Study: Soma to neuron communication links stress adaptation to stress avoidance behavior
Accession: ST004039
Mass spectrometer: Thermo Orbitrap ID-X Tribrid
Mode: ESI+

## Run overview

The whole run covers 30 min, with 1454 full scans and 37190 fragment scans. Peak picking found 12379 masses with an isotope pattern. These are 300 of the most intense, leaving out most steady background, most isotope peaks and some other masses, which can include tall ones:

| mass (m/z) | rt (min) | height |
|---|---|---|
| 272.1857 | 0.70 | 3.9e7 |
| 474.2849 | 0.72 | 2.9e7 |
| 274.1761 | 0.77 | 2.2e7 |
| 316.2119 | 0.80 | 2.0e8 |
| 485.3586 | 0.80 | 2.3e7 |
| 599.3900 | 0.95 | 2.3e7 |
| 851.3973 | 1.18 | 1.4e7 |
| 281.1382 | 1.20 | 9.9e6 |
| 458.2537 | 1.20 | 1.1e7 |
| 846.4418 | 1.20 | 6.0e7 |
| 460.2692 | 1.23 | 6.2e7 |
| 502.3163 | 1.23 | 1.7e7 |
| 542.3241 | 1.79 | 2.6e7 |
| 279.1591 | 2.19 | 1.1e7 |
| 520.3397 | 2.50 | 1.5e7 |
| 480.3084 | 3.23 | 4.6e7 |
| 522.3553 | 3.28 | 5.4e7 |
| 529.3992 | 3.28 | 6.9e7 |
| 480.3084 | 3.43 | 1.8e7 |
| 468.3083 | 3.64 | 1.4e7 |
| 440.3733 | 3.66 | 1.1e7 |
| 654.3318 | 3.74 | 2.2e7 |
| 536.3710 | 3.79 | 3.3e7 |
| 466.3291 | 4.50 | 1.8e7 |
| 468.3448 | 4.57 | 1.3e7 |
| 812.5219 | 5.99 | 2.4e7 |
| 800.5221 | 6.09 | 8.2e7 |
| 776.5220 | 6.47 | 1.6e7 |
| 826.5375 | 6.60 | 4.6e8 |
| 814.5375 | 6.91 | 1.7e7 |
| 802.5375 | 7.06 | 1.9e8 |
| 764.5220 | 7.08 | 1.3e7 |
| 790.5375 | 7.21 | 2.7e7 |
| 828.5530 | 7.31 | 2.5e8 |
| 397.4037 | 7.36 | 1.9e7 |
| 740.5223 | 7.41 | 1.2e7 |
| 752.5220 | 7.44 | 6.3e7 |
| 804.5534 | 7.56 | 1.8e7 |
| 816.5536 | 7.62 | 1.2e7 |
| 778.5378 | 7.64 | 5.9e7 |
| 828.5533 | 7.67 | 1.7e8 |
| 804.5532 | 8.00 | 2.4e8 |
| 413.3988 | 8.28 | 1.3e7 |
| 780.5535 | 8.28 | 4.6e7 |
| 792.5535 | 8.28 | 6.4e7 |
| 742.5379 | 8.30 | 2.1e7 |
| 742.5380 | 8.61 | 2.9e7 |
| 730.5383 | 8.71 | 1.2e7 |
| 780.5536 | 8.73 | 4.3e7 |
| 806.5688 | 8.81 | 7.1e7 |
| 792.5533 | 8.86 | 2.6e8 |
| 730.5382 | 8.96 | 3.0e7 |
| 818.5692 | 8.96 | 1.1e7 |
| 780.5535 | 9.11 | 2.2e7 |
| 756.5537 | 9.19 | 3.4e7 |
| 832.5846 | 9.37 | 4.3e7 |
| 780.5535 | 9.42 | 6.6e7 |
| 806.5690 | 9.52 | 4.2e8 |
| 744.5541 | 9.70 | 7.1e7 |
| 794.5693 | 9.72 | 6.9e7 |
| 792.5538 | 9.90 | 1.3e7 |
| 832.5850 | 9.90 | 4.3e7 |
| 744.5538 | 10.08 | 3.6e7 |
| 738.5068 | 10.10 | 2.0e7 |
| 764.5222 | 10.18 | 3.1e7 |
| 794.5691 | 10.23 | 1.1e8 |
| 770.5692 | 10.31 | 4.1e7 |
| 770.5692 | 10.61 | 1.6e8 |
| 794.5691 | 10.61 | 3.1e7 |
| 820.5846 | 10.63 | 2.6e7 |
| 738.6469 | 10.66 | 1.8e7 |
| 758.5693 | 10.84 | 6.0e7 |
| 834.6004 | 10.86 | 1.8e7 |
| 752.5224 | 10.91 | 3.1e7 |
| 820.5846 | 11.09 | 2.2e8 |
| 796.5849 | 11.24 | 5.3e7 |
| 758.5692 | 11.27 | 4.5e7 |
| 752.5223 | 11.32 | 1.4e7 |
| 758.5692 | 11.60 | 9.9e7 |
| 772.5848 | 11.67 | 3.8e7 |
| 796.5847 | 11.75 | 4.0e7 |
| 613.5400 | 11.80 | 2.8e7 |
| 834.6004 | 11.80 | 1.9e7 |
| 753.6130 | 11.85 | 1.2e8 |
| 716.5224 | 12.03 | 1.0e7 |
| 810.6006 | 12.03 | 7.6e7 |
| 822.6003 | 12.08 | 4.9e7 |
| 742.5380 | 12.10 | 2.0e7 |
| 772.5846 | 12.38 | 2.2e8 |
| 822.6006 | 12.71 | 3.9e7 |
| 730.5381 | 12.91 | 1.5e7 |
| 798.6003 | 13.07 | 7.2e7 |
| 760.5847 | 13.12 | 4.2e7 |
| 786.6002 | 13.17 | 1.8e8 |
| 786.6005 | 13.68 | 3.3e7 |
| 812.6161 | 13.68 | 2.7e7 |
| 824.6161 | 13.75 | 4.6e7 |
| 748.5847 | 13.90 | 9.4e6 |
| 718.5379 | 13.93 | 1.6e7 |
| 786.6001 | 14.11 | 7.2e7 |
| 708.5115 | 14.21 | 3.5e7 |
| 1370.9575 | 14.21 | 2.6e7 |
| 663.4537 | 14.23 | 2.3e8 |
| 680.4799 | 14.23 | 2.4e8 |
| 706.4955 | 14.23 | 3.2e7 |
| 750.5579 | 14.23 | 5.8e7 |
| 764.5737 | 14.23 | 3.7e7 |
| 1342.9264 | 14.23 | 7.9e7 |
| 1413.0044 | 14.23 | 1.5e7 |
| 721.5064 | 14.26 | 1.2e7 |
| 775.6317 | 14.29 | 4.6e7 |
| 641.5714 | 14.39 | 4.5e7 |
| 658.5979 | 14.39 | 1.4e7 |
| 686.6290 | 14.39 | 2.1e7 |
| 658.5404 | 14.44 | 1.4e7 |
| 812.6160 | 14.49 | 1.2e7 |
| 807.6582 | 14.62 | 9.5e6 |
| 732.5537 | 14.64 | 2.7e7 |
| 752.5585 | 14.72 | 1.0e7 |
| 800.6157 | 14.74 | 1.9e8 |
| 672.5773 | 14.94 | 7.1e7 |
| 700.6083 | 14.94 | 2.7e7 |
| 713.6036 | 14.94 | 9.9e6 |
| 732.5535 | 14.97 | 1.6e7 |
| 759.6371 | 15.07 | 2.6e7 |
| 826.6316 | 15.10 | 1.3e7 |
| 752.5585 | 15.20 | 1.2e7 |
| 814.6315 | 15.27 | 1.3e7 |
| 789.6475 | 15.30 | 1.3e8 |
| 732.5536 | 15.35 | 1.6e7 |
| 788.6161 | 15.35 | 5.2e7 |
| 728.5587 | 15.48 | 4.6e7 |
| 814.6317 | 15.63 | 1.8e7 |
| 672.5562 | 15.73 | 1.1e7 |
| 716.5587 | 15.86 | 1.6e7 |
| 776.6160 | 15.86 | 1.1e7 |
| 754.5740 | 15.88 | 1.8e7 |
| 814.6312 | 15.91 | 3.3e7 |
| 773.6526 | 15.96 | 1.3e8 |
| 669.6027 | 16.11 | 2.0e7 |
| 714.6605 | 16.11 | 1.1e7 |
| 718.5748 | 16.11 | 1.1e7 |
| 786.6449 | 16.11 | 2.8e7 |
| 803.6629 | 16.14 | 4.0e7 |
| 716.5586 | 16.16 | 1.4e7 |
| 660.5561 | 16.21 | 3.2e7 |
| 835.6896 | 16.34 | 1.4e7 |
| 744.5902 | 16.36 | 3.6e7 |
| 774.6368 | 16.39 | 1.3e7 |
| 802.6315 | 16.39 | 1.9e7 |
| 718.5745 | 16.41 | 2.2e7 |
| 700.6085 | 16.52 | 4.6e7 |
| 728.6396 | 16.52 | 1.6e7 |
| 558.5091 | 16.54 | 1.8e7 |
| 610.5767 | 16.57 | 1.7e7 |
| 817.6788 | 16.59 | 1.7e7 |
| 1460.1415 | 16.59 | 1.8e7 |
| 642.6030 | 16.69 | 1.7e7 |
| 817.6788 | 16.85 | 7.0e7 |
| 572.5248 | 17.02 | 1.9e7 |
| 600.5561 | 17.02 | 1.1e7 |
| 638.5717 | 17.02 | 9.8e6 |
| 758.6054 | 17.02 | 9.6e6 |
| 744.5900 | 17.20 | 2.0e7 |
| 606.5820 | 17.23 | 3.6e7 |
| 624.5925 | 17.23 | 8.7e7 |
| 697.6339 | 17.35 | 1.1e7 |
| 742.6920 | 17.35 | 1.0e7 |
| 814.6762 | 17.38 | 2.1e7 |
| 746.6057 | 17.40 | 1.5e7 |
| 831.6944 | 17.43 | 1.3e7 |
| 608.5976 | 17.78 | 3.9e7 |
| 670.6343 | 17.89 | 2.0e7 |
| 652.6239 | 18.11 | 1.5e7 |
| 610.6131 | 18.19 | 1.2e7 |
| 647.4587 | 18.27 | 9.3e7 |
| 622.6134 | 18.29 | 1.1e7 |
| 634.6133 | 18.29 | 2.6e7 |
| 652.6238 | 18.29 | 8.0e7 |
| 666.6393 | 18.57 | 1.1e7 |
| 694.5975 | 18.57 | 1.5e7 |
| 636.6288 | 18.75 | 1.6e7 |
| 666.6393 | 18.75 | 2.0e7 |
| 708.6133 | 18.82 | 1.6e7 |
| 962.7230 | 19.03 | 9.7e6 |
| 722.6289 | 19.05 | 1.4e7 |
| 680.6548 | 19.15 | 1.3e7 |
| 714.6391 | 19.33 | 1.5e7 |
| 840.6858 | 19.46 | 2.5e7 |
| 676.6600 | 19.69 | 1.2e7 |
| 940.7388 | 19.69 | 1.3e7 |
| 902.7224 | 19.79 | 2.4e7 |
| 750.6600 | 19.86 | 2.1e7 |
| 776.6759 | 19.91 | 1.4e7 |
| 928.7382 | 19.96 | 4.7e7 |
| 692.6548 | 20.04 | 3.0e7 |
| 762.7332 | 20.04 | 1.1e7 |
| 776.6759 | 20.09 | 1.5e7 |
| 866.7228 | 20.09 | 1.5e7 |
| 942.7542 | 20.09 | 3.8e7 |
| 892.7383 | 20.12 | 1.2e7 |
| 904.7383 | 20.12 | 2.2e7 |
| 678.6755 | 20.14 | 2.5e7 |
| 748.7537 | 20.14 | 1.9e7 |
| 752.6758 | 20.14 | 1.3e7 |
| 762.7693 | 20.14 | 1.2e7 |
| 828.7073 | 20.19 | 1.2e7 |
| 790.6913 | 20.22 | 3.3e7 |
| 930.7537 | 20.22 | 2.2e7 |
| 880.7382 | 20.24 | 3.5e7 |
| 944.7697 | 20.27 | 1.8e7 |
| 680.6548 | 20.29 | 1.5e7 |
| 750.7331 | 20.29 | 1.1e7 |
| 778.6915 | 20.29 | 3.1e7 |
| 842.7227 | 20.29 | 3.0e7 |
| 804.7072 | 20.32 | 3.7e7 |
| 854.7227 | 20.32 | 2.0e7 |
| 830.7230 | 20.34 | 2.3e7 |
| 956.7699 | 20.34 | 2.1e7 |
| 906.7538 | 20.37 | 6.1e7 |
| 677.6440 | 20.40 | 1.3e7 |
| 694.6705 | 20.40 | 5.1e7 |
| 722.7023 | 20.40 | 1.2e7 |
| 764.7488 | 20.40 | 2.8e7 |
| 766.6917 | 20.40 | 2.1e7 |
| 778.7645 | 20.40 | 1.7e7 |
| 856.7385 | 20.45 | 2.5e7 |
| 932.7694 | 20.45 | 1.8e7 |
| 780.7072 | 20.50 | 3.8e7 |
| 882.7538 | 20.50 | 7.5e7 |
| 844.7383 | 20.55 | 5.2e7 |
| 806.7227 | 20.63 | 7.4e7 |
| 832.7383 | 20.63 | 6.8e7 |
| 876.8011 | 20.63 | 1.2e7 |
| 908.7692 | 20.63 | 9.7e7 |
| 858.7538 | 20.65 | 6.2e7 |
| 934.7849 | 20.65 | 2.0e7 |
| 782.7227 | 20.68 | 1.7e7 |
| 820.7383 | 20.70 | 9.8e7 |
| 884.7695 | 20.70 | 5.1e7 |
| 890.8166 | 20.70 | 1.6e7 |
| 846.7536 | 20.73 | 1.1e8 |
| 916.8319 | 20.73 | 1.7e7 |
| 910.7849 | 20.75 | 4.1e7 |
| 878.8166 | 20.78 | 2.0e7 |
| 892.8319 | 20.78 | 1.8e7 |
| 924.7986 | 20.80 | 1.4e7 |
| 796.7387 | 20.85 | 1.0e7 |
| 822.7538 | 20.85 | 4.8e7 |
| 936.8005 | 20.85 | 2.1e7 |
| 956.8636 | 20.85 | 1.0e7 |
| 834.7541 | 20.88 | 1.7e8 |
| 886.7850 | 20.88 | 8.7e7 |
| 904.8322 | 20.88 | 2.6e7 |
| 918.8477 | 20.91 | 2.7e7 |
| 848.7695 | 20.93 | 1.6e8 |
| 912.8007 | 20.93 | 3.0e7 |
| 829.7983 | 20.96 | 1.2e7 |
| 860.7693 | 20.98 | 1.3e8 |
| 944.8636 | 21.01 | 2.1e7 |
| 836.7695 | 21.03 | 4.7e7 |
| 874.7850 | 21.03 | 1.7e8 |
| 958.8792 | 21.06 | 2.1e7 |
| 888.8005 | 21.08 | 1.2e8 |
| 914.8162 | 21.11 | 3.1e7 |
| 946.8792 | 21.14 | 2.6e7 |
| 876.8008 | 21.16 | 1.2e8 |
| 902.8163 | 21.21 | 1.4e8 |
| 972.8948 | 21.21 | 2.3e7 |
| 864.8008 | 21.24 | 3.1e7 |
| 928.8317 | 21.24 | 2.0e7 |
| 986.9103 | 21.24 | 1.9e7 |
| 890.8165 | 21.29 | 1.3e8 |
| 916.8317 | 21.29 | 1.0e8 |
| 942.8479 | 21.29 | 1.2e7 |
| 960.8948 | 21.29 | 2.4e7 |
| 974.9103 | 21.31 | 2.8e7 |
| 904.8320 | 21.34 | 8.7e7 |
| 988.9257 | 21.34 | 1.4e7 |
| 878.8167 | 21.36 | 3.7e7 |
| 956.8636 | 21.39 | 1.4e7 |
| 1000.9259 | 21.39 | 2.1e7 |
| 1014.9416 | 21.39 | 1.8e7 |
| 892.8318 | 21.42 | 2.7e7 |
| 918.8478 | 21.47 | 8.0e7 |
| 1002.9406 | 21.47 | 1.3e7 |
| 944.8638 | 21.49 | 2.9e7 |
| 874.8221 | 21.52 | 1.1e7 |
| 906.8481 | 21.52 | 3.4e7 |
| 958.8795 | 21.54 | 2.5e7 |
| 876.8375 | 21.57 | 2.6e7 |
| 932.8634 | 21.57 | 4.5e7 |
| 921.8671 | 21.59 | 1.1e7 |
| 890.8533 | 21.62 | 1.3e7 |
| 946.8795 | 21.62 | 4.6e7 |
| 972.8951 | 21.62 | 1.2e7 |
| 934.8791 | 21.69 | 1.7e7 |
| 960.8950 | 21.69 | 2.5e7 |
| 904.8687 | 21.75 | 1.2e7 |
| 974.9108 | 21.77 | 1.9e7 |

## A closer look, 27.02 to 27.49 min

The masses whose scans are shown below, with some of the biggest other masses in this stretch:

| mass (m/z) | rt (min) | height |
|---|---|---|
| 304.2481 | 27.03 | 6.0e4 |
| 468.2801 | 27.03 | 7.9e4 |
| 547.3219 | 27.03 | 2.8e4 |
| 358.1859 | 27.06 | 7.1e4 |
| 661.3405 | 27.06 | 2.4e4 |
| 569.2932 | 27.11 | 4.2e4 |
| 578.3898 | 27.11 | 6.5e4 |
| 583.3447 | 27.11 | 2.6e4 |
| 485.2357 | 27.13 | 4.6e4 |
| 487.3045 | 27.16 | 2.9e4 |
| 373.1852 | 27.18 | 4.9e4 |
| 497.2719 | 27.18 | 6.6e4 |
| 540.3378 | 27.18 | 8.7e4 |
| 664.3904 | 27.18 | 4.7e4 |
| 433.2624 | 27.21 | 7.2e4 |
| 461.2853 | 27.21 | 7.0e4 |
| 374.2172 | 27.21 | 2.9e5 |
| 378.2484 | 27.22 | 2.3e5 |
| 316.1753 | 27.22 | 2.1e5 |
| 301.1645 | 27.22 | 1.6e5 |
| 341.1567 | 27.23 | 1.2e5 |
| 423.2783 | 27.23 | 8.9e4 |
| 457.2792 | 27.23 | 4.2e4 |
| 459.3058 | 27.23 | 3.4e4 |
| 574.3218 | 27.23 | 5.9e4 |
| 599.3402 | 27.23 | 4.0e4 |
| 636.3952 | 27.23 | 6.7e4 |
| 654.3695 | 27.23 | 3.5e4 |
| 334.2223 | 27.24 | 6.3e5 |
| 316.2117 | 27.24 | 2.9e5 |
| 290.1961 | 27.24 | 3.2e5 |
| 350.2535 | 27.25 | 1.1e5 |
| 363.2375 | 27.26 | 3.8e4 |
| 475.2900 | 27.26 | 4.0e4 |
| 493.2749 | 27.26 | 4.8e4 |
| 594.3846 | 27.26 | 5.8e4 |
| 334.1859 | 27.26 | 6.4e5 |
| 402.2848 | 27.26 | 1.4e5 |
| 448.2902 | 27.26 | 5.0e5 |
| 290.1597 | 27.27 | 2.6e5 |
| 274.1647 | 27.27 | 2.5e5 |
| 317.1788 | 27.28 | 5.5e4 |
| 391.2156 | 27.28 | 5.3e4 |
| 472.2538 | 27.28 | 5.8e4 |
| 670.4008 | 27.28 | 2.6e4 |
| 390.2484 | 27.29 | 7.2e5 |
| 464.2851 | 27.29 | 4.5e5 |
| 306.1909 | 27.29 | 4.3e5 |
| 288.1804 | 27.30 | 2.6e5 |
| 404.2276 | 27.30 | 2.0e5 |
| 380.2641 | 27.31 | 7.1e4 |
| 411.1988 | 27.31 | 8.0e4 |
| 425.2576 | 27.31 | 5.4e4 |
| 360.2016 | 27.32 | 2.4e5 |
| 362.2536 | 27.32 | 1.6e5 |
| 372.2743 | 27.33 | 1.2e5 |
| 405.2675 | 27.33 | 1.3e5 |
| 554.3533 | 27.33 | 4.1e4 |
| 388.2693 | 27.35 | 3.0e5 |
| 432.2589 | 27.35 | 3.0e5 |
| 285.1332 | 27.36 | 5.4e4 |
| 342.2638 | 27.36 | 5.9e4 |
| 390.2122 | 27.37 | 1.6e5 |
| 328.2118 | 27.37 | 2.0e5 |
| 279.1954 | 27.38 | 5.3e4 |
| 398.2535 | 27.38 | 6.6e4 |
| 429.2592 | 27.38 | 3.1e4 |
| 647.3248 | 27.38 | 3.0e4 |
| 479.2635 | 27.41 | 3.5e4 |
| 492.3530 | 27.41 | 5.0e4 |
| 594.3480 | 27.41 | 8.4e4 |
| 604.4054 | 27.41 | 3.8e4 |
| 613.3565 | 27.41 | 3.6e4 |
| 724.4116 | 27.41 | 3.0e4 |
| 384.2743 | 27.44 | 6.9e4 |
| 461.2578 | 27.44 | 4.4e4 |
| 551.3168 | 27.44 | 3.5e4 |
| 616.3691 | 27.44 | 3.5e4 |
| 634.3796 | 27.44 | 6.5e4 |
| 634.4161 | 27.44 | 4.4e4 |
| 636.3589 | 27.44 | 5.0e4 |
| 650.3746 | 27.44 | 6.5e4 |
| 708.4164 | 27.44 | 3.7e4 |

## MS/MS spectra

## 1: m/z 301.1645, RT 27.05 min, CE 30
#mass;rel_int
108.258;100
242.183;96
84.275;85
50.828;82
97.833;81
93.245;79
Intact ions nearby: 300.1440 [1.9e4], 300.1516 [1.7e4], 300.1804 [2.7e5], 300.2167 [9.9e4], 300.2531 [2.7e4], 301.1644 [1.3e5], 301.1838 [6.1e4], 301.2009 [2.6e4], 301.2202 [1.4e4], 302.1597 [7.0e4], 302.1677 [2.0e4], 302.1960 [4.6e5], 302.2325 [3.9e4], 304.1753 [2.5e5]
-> Best ion formula, uncertain: C15H25O6+. This ion alone may not settle the call. Some main peaks are unassigned, so the spectrum may be mixed.

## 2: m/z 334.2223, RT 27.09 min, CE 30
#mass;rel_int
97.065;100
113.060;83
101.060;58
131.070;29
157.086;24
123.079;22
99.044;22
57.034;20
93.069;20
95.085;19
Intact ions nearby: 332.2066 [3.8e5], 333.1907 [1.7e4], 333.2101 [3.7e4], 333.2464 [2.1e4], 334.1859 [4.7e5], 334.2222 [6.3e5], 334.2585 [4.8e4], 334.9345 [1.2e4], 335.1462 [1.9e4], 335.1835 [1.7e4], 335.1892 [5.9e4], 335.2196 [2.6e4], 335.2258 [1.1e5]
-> The ion is C16H32NO6+.
Peak assignments:
- 57.034 C3H5O+
- 93.069 C7H9+
- 95.085 C7H11+
- 97.065 C6H9O+
- 99.044 C5H7O2+
- 101.060 C5H9O2+
- 113.060 C6H9O2+
- 123.079 C8H11O+
- 131.070 C6H11O3+
- 157.086 C8H13O3+

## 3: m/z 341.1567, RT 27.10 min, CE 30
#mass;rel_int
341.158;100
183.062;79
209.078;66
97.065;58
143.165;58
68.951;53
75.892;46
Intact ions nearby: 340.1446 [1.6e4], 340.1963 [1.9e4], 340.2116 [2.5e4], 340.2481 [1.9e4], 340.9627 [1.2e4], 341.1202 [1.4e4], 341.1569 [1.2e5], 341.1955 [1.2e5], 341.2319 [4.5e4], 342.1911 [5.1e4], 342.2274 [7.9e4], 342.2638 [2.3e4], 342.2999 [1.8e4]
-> The ion is C15H26NaO7+. This ion alone may not settle the call.
Peak assignments:
- 97.065 C6H9O+
- 183.062 C7H12NaO4+
- 209.078 C9H14NaO4+
- 341.158 precursor

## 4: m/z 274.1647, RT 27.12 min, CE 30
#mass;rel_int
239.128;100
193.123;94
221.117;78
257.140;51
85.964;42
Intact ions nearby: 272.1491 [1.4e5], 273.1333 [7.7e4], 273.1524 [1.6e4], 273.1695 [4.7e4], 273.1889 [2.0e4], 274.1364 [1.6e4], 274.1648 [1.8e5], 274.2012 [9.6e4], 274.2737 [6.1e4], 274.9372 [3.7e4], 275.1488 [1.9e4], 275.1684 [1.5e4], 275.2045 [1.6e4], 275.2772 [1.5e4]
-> The ion is C13H24NO5+.
Peak assignments:
- 193.123 C12H17O2+
- 221.117 C13H17O3+ (2 H2O + NH3 lost)
- 239.128 C13H19O4+ (H2O + NH3 lost)

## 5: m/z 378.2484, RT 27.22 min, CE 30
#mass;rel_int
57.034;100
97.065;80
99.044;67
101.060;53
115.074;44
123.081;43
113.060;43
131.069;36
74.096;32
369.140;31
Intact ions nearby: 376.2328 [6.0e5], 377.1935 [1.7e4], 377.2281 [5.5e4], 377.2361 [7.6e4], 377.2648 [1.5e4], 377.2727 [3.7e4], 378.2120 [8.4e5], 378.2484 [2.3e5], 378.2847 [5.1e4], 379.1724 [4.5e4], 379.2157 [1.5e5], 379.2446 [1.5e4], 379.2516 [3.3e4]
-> The ion is C18H36NO7+.
Peak assignments:
- 57.034 C3H5O+
- 97.065 C6H9O+
- 99.044 C5H7O2+
- 101.060 C5H9O2+
- 113.060 C6H9O2+
- 115.074 C6H11O2+
- 123.081 C8H11O+
- 131.069 C6H11O3+

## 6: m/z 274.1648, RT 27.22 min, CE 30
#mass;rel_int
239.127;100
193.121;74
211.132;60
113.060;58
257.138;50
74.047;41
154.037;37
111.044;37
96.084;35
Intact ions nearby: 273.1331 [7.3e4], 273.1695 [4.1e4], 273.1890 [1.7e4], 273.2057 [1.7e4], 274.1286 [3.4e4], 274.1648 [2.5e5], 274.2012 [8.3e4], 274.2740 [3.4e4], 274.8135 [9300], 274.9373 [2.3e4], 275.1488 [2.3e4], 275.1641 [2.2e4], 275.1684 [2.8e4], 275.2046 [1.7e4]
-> Likely formula C13H20O5 ([M+NH4]+, ion C13H24NO5+).
Peak assignments:
- 111.044 C6H7O2+
- 113.060 C6H9O2+
- 193.121 C12H17O2+
- 211.132 C12H19O3+ (CH5NO2 lost)
- 239.127 C13H19O4+ (H2O + NH3 lost)
- 257.138 C13H21O5+ (NH3 lost)

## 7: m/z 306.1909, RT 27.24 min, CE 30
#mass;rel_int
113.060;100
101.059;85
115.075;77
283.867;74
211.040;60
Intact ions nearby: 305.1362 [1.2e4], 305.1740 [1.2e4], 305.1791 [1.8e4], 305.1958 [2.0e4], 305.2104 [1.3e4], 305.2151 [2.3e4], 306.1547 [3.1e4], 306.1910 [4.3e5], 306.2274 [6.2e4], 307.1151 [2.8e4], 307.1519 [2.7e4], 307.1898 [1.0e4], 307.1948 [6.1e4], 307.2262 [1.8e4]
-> The ion is C14H28NO6+.
Peak assignments:
- 101.059 C5H9O2+
- 113.060 C6H9O2+
- 115.075 C6H11O2+

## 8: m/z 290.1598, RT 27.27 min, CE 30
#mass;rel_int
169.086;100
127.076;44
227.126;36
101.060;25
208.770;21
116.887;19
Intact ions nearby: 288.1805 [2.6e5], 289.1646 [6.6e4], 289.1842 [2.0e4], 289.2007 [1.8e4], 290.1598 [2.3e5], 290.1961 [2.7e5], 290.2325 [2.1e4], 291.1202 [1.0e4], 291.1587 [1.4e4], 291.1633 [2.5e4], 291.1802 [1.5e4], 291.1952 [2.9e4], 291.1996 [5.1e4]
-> The ion is C13H24NO6+.
Peak assignments:
- 101.060 C5H9O2+
- 127.076 C7H11O2+
- 169.086 C9H13O3+
- 227.126 C12H19O4+ (CH5NO2 lost)

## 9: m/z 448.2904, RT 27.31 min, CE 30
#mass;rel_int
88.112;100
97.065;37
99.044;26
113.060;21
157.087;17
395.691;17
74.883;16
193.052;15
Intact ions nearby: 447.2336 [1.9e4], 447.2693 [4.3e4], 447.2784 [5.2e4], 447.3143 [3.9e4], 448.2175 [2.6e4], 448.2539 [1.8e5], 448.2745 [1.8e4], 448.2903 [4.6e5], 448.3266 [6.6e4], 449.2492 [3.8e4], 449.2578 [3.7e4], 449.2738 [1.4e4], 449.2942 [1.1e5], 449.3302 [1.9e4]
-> Best ion formula, uncertain: C22H42NO8+.
Peak assignments:
- 88.112 C5H14N+
- 97.065 C6H9O+
- 99.044 C5H7O2+
- 113.060 C6H9O2+
- 157.087 C11H11N+•

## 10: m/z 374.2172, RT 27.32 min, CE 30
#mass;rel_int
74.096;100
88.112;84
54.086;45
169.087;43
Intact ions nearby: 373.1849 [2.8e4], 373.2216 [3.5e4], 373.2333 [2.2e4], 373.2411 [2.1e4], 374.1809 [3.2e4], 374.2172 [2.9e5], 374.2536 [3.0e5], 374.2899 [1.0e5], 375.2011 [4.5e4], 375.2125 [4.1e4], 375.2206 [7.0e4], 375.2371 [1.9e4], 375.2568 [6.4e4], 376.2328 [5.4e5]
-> Best ion formula, uncertain: C18H32NO7+. A better scan would help confirm this. The spectrum may be mixed.
Peak assignments:
- 74.096 C4H12N+
- 88.112 C5H14N+

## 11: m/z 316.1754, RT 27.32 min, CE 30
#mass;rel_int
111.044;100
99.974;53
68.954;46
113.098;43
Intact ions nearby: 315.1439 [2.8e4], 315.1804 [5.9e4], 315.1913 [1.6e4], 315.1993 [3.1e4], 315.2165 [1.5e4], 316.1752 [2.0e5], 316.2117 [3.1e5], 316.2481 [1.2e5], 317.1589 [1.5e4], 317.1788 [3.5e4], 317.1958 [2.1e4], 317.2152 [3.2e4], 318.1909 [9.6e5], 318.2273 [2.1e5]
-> Best ion formula, uncertain: C15H26NO6+. Some main peaks are unassigned, so the spectrum may be mixed. The spectrum may be mixed.

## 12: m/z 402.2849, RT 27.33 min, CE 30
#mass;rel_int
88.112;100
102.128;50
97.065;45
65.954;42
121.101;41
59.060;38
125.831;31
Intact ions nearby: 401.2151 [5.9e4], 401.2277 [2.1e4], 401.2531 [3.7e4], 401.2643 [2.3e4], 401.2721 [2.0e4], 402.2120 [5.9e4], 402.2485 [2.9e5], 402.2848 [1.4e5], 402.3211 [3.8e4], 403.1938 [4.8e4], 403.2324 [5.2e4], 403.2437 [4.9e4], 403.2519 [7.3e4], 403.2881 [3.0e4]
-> Best ion formula, uncertain: C21H40NO6+. The spectrum may be mixed.
Peak assignments:
- 88.112 C5H14N+
- 97.065 C6H9O+
- 102.128 C6H16N+
- 121.101 C9H13+

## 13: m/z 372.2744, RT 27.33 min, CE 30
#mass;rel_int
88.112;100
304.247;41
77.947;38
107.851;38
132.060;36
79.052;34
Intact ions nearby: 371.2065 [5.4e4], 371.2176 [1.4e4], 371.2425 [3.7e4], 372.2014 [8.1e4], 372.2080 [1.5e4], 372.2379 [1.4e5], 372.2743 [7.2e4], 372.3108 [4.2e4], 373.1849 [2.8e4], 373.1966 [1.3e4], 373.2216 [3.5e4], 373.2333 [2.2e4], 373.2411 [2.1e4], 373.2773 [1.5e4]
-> The ion is C20H38NO5+. Some main peaks are unassigned, so the spectrum may be mixed. The spectrum may be mixed.

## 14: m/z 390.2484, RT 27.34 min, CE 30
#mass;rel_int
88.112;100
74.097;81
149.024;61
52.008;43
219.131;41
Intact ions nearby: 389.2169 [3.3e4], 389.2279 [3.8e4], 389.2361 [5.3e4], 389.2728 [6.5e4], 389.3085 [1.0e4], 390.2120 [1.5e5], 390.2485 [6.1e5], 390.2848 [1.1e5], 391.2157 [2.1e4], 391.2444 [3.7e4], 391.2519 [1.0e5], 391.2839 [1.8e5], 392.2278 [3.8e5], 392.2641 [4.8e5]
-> Best ion formula, uncertain: C19H36NO7+. A better scan would help confirm this.
Peak assignments:
- 74.097 C4H12N+
- 88.112 C5H14N+
- 149.024 C8H5O3+

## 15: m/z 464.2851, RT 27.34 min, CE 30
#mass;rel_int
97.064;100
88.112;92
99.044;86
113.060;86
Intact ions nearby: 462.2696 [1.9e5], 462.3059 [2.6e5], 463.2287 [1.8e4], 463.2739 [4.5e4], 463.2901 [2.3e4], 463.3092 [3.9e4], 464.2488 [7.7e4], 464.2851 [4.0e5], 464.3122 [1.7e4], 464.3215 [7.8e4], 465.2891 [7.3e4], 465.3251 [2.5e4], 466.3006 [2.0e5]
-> Best ion formula, uncertain: C22H42NO9+. A better scan would help confirm this.
Peak assignments:
- 97.064 C6H9O+
- 99.044 C5H7O2+
- 113.060 C6H9O2+

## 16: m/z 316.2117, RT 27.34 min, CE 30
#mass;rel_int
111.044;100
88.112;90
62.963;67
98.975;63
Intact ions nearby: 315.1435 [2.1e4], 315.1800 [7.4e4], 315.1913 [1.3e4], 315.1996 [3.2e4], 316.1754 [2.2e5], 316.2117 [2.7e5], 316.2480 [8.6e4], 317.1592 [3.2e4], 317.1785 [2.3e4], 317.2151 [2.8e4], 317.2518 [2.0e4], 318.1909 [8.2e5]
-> Best ion formula, uncertain: C16H30NO5+. The spectrum may be mixed.
Peak assignments:
- 88.112 C5H14N+
- 111.044 C6H7O2+

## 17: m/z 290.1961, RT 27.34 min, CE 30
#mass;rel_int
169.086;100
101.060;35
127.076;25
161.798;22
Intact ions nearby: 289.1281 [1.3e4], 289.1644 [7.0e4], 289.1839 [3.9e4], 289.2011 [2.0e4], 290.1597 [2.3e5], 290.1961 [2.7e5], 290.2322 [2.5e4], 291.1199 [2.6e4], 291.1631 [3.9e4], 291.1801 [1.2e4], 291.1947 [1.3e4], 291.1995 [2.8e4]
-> Best ion formula, uncertain: C14H28NO5+. A better scan would help confirm this. Some main peaks are unassigned, so the spectrum may be mixed. The spectrum may be mixed.

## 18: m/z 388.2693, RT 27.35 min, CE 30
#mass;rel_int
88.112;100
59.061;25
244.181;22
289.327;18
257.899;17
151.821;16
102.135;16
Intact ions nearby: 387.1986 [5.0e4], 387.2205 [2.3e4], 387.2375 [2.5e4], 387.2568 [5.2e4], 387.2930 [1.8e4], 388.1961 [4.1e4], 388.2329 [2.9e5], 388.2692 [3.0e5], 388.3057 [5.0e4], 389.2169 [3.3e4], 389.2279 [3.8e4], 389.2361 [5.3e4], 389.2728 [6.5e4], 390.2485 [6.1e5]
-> Best ion formula, uncertain: C20H38NO6+. The spectrum may be mixed.
Ranked candidates for C20H34O6 [M+NH4]+:
- 10% TXB2, CCCCCC(O)C=CC1OC(O)CC(O)C1CC=CCCCC(=O)O
- 90% something else
Peak assignments:
- 88.112 C5H14N+
- 244.181 C17H24O+•

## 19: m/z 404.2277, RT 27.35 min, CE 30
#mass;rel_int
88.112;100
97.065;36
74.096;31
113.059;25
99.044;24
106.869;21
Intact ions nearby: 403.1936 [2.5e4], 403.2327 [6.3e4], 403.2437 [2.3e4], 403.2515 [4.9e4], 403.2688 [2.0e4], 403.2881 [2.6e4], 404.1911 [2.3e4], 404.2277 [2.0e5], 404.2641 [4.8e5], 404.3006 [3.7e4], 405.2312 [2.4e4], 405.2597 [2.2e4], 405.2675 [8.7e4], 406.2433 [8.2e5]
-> Best ion formula, uncertain: C19H34NO8+. The spectrum may be mixed.
Peak assignments:
- 74.096 C4H12N+
- 88.112 C5H14N+
- 97.065 C6H9O+
- 99.044 C5H7O2+
- 113.059 C6H9O2+

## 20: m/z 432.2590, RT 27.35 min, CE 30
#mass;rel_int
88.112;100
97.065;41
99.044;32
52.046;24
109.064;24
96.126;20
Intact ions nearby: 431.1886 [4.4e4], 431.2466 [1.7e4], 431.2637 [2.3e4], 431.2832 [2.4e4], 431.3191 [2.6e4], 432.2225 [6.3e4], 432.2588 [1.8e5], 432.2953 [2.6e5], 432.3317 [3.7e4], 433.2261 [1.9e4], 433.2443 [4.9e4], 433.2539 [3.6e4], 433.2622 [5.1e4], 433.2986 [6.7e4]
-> Best ion formula, uncertain: C21H38NO8+. A better scan would help confirm this. The spectrum may be mixed.
Peak assignments:
- 88.112 C5H14N+
- 97.065 C6H9O+
- 99.044 C5H7O2+
- 109.064 C7H9O+

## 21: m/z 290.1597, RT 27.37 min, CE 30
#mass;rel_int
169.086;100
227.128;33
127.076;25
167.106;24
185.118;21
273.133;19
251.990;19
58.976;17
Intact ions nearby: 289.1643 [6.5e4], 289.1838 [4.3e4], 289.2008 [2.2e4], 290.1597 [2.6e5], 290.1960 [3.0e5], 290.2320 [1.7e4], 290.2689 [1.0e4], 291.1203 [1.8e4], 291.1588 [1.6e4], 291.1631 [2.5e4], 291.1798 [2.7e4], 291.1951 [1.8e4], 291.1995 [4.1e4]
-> Likely formula C13H20O6 ([M+NH4]+, ion C13H24NO6+). The spectrum may be mixed.
Peak assignments:
- 127.076 C7H11O2+
- 167.106 C10H15O2+
- 169.086 C9H13O3+
- 227.128 C12H19O4+ (CH5NO2 lost)
- 273.133 C13H21O6+ (NH3 lost)

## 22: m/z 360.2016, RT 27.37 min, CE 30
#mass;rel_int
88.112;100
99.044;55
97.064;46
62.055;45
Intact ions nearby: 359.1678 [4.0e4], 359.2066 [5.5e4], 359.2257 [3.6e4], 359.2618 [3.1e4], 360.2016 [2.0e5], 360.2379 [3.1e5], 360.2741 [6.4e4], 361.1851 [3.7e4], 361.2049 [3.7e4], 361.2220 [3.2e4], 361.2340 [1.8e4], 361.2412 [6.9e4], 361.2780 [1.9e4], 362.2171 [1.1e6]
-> Best ion formula, uncertain: C17H30NO7+. A better scan would help confirm this. The spectrum may be mixed.
Peak assignments:
- 88.112 C5H14N+
- 97.064 C6H9O+
- 99.044 C5H7O2+

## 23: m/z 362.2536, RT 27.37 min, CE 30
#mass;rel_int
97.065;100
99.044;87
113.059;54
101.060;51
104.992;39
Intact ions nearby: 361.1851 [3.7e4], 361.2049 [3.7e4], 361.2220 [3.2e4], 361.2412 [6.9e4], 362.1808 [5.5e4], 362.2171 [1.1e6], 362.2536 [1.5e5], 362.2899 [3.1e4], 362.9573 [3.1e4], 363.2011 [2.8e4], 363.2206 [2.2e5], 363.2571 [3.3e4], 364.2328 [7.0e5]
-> Best ion formula, uncertain: C18H36NO6+. The spectrum may be mixed.
Peak assignments:
- 97.065 C6H9O+
- 99.044 C5H7O2+
- 101.060 C5H9O2+
- 113.059 C6H9O2+

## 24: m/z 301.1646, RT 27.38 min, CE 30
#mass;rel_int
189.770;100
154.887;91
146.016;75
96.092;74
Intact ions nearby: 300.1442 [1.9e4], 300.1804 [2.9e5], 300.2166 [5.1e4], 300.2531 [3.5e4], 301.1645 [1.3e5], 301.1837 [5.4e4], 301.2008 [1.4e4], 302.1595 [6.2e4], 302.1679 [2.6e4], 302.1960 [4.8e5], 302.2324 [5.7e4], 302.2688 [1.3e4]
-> Best ion formula, uncertain: C15H25O6+. A better scan would help confirm this. Some main peaks are unassigned, so the spectrum may be mixed.

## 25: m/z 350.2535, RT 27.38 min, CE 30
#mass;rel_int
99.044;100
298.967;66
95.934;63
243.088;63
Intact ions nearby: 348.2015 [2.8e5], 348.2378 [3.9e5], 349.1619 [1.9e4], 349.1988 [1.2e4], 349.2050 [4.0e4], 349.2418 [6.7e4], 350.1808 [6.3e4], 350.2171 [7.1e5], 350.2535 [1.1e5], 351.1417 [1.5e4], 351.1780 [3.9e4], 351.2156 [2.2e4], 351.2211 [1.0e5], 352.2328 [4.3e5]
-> Best ion formula, uncertain: C17H36NO6+. A better scan would help confirm this. Some main peaks are unassigned, so the spectrum may be mixed. The spectrum may be mixed.

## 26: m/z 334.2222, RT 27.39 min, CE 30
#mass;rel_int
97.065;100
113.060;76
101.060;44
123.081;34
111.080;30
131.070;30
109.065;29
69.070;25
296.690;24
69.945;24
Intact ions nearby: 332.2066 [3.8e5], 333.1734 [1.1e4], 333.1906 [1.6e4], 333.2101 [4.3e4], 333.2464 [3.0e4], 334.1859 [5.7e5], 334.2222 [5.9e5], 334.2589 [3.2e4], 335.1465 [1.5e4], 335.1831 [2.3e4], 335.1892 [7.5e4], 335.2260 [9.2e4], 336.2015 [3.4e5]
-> Likely formula C16H28O6 ([M+NH4]+, ion C16H32NO6+). The spectrum may be mixed.
Peak assignments:
- 69.070 C5H9+
- 97.065 C6H9O+
- 101.060 C5H9O2+
- 109.065 C7H9O+
- 111.080 C7H11O+
- 113.060 C6H9O2+
- 123.081 C8H11O+
- 131.070 C6H11O3+

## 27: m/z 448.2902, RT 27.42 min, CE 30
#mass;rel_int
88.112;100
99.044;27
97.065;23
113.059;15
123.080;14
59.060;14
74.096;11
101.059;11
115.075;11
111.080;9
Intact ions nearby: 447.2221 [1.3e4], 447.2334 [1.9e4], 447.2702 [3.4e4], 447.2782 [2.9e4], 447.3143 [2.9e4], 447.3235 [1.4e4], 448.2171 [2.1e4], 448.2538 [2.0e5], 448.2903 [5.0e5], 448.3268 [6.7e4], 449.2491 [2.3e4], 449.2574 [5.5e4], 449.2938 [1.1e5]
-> The ion is C22H42NO8+.
Peak assignments:
- 97.065 C6H9O+
- 99.044 C5H7O2+
- 101.059 C5H9O2+
- 111.080 C7H11O+
- 113.059 C6H9O2+
- 115.075 C6H11O2+
- 123.080 C8H11O+

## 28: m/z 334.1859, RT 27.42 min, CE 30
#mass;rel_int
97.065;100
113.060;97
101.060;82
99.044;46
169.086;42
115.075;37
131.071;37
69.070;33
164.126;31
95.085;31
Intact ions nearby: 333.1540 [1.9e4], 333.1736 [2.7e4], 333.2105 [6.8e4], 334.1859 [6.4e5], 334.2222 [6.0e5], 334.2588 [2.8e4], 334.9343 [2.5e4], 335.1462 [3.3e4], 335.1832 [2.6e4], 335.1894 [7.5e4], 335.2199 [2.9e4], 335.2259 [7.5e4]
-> Likely formula C15H24O7 ([M+NH4]+, ion C15H28NO7+). The spectrum may be mixed.
Peak assignments:
- 69.070 C5H9+
- 95.085 C7H11+
- 97.065 C6H9O+
- 99.044 C5H7O2+
- 101.060 C5H9O2+
- 113.060 C6H9O2+
- 115.075 C6H11O2+
- 131.071 C6H11O3+
- 169.086 C9H13O3+

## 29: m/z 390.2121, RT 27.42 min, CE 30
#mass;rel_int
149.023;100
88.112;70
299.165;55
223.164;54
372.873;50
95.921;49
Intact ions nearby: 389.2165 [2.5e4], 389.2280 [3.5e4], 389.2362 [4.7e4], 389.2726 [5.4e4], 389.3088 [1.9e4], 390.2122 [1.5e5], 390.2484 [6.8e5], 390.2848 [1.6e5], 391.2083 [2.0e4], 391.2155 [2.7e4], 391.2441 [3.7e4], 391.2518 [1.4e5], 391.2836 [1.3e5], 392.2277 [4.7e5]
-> Best ion formula, uncertain: C18H32NO8+. A better scan would help confirm this. The spectrum may be mixed.

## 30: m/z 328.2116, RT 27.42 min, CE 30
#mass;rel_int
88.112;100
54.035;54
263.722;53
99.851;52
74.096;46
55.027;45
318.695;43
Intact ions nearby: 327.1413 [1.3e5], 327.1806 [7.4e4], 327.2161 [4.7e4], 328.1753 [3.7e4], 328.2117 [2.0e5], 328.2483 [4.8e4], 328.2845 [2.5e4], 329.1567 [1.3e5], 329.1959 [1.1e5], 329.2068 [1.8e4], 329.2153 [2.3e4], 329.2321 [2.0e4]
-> Best ion formula, uncertain: C17H30NO5+. A better scan would help confirm this.
Peak assignments:
- 54.035 C3H4N+
- 74.096 C4H12N+
- 88.112 C5H14N+

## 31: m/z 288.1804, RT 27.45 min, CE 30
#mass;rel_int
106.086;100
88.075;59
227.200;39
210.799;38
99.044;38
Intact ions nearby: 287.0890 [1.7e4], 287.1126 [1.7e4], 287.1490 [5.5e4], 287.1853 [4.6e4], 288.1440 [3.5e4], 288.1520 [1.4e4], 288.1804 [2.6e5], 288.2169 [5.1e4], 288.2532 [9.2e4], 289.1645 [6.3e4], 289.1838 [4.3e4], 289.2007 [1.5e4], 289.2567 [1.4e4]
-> Best ion formula, uncertain: C14H26NO5+.
Peak assignments:
- 88.075 C4H10NO+
- 99.044 C5H7O2+
- 106.086 C4H12NO2+

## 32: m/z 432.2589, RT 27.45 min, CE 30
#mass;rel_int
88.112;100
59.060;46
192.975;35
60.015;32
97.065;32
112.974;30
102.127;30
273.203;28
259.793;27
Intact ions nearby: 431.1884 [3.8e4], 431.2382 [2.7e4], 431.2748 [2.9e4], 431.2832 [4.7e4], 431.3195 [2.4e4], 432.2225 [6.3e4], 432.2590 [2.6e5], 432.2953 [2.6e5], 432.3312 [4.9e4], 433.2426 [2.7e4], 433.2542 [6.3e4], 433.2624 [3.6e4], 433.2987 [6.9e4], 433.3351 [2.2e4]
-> Best ion formula, uncertain: C21H38NO8+. A better scan would help confirm this. The spectrum may be mixed.

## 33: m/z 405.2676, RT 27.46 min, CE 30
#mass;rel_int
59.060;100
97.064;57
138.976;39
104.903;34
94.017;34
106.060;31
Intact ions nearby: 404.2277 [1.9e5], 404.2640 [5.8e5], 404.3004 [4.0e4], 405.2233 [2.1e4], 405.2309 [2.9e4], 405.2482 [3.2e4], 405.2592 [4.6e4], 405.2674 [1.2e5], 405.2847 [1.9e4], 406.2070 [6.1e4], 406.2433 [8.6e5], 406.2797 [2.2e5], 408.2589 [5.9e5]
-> Best ion formula, uncertain: C20H38NO7+. What was isolated is the M+1 isotope of that ion. The spectrum may be mixed.

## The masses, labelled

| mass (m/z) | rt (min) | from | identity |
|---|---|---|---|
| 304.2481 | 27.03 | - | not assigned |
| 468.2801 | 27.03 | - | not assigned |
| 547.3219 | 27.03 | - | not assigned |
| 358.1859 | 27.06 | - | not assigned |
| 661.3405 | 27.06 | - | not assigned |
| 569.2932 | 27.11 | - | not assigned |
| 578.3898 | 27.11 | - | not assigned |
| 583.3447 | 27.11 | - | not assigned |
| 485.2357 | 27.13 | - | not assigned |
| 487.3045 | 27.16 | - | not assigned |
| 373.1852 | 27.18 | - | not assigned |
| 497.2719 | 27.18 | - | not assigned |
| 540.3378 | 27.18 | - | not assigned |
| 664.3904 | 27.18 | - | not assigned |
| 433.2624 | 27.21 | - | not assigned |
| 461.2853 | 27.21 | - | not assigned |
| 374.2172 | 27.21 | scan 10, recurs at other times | tentatively C18H32NO7+ (the spectrum may be mixed) (perhaps background, or a peak's tail) |
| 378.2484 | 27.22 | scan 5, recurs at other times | C18H36NO7+ (perhaps background, or a peak's tail) |
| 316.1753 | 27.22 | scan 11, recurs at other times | tentatively C15H26NO6+ (the spectrum may be mixed) (perhaps background, or a peak's tail) |
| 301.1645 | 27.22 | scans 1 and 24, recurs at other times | tentatively C15H25O6+ (the spectrum may be mixed) (perhaps background, or a peak's tail) |
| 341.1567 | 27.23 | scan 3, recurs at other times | probably C15H26NaO7+ (perhaps background, or a peak's tail) |
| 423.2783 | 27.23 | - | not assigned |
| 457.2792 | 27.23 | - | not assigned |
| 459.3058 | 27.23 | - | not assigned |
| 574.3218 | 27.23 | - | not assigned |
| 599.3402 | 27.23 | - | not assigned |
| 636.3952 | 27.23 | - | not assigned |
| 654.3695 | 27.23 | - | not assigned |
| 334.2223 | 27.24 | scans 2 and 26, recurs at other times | probably C16H28O6 [M+NH4]+ (the spectrum may be mixed) (perhaps background, or a peak's tail) |
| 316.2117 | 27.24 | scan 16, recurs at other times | tentatively C16H30NO5+ (the spectrum may be mixed) (perhaps background, or a peak's tail) |
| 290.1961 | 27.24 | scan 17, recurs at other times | tentatively C14H28NO5+ (the spectrum may be mixed) (perhaps background, or a peak's tail) |
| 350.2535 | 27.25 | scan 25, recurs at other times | tentatively C17H36NO6+ (the spectrum may be mixed) (perhaps background, or a peak's tail) |
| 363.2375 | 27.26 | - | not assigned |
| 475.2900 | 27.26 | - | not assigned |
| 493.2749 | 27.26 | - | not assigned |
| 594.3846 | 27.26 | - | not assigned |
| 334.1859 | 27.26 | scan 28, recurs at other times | probably C15H24O7 [M+NH4]+ (the spectrum may be mixed) (perhaps background, or a peak's tail) |
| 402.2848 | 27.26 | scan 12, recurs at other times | tentatively C21H40NO6+ (the spectrum may be mixed) (perhaps background, or a peak's tail) |
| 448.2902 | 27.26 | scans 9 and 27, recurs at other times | tentatively C22H42NO8+ (perhaps background, or a peak's tail) |
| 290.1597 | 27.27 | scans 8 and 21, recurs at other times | probably C13H20O6 [M+NH4]+ (the spectrum may be mixed) (perhaps background, or a peak's tail) |
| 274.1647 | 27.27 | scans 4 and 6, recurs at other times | probably C13H20O5 [M+NH4]+ (perhaps background, or a peak's tail) |
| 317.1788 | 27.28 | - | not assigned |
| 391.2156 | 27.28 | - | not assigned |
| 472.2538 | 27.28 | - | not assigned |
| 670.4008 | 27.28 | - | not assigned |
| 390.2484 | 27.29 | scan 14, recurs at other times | tentatively C19H36NO7+ (perhaps background, or a peak's tail) |
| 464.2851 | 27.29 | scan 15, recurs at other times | tentatively C22H42NO9+ (perhaps background, or a peak's tail) |
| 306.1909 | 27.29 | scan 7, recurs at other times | C14H28NO6+ (perhaps background, or a peak's tail) |
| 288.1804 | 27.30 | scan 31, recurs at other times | tentatively C14H26NO5+ (perhaps background, or a peak's tail) |
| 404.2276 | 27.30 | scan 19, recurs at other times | tentatively C19H34NO8+ (the spectrum may be mixed) (perhaps background, or a peak's tail) |
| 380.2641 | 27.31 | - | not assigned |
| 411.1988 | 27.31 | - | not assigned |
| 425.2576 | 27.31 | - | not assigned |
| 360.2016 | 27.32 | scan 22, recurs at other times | tentatively C17H30NO7+ (the spectrum may be mixed) (perhaps background, or a peak's tail) |
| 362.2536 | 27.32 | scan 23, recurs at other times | tentatively C18H36NO6+ (the spectrum may be mixed) (perhaps background, or a peak's tail) |
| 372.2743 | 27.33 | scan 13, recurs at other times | probably C20H38NO5+ (the spectrum may be mixed) (perhaps background, or a peak's tail) |
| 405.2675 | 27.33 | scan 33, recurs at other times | perhaps an isotope peak of C20H38NO7+ (perhaps background, or a peak's tail) |
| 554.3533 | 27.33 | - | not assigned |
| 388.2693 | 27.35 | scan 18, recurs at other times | tentatively C20H38NO6+ (the spectrum may be mixed) (perhaps background, or a peak's tail) |
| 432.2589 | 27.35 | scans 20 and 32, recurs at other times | tentatively C21H38NO8+ (the spectrum may be mixed) (perhaps background, or a peak's tail) |
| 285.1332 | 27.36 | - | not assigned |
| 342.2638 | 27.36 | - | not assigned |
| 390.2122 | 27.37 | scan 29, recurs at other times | tentatively C18H32NO8+ (the spectrum may be mixed) (perhaps background, or a peak's tail) |
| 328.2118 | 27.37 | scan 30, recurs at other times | tentatively C17H30NO5+ (perhaps background, or a peak's tail) |
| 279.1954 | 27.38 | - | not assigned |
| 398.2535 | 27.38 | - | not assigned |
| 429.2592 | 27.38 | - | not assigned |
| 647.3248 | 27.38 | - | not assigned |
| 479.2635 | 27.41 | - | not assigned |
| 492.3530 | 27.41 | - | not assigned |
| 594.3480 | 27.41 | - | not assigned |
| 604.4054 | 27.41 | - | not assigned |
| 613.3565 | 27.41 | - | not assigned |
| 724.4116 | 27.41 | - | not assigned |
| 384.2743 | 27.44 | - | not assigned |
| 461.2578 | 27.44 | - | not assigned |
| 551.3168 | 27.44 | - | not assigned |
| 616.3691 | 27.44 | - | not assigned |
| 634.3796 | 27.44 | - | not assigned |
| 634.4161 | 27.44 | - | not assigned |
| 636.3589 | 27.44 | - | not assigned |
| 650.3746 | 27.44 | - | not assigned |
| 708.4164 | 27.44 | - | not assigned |